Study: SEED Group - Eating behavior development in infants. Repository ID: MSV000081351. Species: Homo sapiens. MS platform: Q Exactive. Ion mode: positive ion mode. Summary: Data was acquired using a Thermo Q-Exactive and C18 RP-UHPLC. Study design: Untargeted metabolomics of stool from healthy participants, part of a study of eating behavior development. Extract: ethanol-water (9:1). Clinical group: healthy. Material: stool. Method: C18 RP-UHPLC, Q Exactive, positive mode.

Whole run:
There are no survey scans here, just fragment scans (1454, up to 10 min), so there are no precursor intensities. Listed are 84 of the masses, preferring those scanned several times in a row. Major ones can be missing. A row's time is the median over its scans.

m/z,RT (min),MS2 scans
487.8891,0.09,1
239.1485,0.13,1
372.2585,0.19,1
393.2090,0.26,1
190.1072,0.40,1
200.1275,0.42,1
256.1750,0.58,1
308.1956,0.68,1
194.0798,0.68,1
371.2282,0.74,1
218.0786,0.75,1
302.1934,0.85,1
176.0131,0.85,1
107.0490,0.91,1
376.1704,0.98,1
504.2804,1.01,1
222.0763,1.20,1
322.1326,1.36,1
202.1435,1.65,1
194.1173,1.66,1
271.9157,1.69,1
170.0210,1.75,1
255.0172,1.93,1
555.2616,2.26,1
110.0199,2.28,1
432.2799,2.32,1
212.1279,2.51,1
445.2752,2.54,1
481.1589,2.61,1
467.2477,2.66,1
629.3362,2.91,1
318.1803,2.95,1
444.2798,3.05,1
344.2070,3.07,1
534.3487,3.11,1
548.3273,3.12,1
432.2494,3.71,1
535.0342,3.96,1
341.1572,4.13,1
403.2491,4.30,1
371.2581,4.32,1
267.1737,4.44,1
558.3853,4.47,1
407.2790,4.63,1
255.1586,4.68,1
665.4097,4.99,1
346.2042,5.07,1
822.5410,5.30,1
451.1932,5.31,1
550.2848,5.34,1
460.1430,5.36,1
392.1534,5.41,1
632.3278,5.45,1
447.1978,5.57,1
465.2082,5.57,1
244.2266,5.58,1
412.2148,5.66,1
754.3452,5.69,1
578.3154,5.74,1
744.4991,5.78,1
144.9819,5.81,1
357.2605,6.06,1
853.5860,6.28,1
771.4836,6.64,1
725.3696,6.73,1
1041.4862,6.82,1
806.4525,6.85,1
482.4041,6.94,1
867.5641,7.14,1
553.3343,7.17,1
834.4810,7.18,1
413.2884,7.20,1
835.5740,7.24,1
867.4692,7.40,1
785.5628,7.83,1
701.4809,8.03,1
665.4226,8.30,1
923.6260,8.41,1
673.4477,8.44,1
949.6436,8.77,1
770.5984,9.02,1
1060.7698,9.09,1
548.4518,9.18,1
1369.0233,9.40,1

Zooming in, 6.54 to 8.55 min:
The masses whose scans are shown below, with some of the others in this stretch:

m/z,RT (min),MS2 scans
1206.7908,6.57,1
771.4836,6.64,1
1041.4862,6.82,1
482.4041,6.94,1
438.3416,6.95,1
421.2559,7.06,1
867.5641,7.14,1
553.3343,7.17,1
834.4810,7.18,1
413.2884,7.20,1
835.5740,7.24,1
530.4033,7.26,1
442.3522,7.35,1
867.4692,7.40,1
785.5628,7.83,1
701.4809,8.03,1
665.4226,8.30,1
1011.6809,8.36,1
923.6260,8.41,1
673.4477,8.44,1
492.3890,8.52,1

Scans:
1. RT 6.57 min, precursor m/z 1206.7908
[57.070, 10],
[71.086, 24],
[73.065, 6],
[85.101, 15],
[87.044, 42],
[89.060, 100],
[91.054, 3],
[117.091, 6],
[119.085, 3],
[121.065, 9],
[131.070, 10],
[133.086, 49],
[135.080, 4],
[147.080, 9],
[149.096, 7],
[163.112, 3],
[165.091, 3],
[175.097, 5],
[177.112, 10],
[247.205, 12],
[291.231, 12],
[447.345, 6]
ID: [M+NH4]+ of C59H112O23, probably CCCCCCCCCc1ccc(OCCOCCOCCOCCOCCOCCOCCOCCOCCOCCOCCOCCOCCOCCOCCOCCOCCOCCOCCOCCOCCOCCO)cc1. Confidence 0.70.
Ranked candidates for C59H112O23 [M+NH4]+:
CCCCCCCCCc1ccc(OCCOCCOCCOCCOCCOCCOCCOCCOCCOCCOCCOCCOCCOCCOCCOCCOCCOCCOCCOCCOCCOCCO)cc1 70%
not listed 30%
Peak assignments:
447.345 C28H47O4+
291.231 C19H31O2+
247.205 C17H27O+
177.112 C8H17O4+
175.097 C8H15O4+
149.096 C10H13O+
147.080 C10H11O+
135.080 C9H11O+
131.070 C6H11O3+
121.065 C8H9O+
117.091 C6H13O2+
89.060 C4H9O2+
87.044 C4H7O2+
85.101 C6H13+
73.065 C4H9O+
71.086 C5H11+
57.070 C4H9+

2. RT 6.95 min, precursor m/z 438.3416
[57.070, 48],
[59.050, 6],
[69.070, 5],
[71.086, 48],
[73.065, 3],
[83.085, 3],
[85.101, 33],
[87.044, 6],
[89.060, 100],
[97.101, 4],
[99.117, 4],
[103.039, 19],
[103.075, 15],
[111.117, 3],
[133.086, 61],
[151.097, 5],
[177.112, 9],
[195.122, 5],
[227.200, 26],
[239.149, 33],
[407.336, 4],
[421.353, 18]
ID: Ion C22H48NO7+, likely [M+NH4]+ of C22H44O7; structure open. Confidence 0.96. Likely class: Carboxylic acids and derivatives.
Peak assignments:
239.149 C10H23O6+
227.200 C14H27O2+
195.122 C8H19O5+
177.112 C8H17O4+
151.097 C6H15O4+
103.075 C5H11O2+
103.039 C4H7O3+
89.060 C4H9O2+
87.044 C4H7O2+
85.101 C6H13+
71.086 C5H11+
69.070 C5H9+
59.050 C3H7O+
57.070 C4H9+

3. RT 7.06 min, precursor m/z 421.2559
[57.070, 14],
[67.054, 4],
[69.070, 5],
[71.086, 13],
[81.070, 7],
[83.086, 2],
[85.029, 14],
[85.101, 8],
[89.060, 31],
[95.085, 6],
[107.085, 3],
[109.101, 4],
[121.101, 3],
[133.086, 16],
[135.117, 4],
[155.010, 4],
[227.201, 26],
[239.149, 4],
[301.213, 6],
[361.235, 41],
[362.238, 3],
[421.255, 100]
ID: Ion C22H38NaO6+, likely [M+Na]+ of C22H38O6; structure open. Confidence 0.95.
Peak assignments:
421.255 C22H38NaO6+ precursor
361.235 C20H34NaO4+ (loss of C2H4O2)
301.213 C18H30NaO2+
239.149 C10H23O6+
227.201 C14H27O2+
135.117 C10H15+
121.101 C9H13+
109.101 C8H13+
107.085 C8H11+
95.085 C7H11+
85.101 C6H13+
85.029 C4H5O2+
83.086 C6H11+
81.070 C6H9+
71.086 C5H11+
69.070 C5H9+
67.054 C5H7+
57.070 C4H9+

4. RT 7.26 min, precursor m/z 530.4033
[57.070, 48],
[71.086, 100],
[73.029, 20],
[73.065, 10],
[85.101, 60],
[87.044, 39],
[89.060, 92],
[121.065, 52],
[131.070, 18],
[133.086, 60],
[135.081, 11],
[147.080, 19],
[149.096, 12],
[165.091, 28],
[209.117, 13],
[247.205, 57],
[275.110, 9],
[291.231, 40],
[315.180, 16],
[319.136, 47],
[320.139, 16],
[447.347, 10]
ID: Ion C29H56NO7+, likely [M+NH4]+ of C29H52O7; structure open. Confidence 0.98.
Ranked candidates for C29H52O7 [M+NH4]+:
CCCCCCCCCc1ccc(OCCOCCOCCOCCOCCOCCOCC)cc1 6%
CCCCCCCCCCCc1ccc(OCCOCCOCCOCCOCCOCCO)cc1 (in silico) 5%
not listed 89%
Peak assignments:
447.347 C28H47O4+
315.180 C16H27O6+
291.231 C19H31O2+
247.205 C17H27O+
209.117 C12H17O3+
165.091 C10H13O2+
149.096 C10H13O+
147.080 C10H11O+
135.081 C9H11O+
131.070 C6H11O3+
121.065 C8H9O+
87.044 C4H7O2+
85.101 C6H13+
73.065 C4H9O+
73.029 C3H5O2+
71.086 C5H11+
57.070 C4H9+

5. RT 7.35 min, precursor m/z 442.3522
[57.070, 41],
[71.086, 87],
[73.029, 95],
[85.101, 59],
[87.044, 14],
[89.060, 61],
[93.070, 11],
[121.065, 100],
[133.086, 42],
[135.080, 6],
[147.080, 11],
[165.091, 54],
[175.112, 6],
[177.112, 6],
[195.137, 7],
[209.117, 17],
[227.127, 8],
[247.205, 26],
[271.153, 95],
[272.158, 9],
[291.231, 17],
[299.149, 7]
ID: Composition C25H48NO5+; not identified further. Confidence 0.96.
Peak assignments:
271.153 C14H23O5+
227.127 C12H19O4+
209.117 C12H17O3+
195.137 C12H19O2+
175.112 C12H15O+
165.091 C10H13O2+
147.080 C10H11O+
135.080 C9H11O+
121.065 C8H9O+
93.070 C7H9+
87.044 C4H7O2+
85.101 C6H13+
73.029 C3H5O2+
71.086 C5H11+
57.070 C4H9+

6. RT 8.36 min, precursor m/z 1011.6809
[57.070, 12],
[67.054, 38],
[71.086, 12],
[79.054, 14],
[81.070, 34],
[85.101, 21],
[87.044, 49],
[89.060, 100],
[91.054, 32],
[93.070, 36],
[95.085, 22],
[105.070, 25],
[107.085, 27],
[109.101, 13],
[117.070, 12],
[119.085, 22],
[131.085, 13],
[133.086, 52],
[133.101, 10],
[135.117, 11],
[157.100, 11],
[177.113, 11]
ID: Ion C50H100NaO18+, likely [M+Na]+ of C50H100O18; structure open. This ion alone may not settle the call. Confidence 0.82.
Peak assignments:
177.113 C8H17O4+
157.100 C12H13+
135.117 C10H15+
131.085 C10H11+
119.085 C9H11+
117.070 C9H9+
109.101 C8H13+
107.085 C8H11+
105.070 C8H9+
95.085 C7H11+
93.070 C7H9+
91.054 C7H7+
89.060 C4H9O2+
87.044 C4H7O2+
85.101 C6H13+
81.070 C6H9+
79.054 C6H7+
71.086 C5H11+
67.054 C5H7+
57.070 C4H9+

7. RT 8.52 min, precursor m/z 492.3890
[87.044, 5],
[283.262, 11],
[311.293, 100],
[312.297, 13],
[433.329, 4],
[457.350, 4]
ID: Tentatively 2-[2-[2-(2-octadecanoyloxyethoxy)ethoxy]ethoxy]acetic acid, CCCCCCCCCCCCCCCCCC(=O)OCCOCCOCCOCC(=O)O or a related isomer (C26H50O7, [M+NH4]+). Confidence 0.56.
Peak assignments:
311.293 C20H39O2+
283.262 C18H35O2+
87.044 C4H7O2+

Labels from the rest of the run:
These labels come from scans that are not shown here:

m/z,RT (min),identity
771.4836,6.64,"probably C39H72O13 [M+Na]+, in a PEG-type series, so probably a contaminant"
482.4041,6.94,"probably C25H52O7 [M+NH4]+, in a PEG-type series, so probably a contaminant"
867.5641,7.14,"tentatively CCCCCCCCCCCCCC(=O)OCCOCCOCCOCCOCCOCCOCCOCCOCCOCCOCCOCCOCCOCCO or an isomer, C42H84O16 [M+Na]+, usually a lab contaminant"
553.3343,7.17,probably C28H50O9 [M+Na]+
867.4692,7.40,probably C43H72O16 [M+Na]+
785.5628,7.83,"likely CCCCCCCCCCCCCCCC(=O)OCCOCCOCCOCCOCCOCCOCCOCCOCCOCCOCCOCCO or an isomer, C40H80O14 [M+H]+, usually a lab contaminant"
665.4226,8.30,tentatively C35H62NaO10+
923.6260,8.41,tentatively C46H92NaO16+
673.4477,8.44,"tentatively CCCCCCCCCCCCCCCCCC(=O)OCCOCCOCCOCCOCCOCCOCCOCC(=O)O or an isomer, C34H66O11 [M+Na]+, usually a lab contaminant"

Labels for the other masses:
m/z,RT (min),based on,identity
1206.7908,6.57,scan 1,"likely CCCCCCCCCc1ccc(OCCOCCOCCOCCOCCOCCOCCOCCOCCOCCOCCOCCOCCOCCOCCOCCOCCOCCOCCOCCOCCOCCO)cc1, C59H112O23 [M+NH4]+, usually a lab contaminant"
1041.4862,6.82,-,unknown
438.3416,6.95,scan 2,probably C22H44O7 [M+NH4]+
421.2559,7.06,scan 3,probably C22H38O6 [M+Na]+
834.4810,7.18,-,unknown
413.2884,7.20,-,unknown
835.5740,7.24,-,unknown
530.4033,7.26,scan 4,probably C29H52O7 [M+NH4]+
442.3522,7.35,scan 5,C25H48NO5+
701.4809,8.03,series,"likely a PEG-type polymer or detergent, in a series 44.026 Da apart in neutral mass"
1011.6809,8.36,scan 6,probably C50H100O18 [M+Na]+
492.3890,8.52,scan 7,"tentatively 2-[2-[2-(2-octadecanoyloxyethoxy)ethoxy]ethoxy]acetic acid or an isomer, C26H50O7 [M+NH4]+, usually a lab contaminant"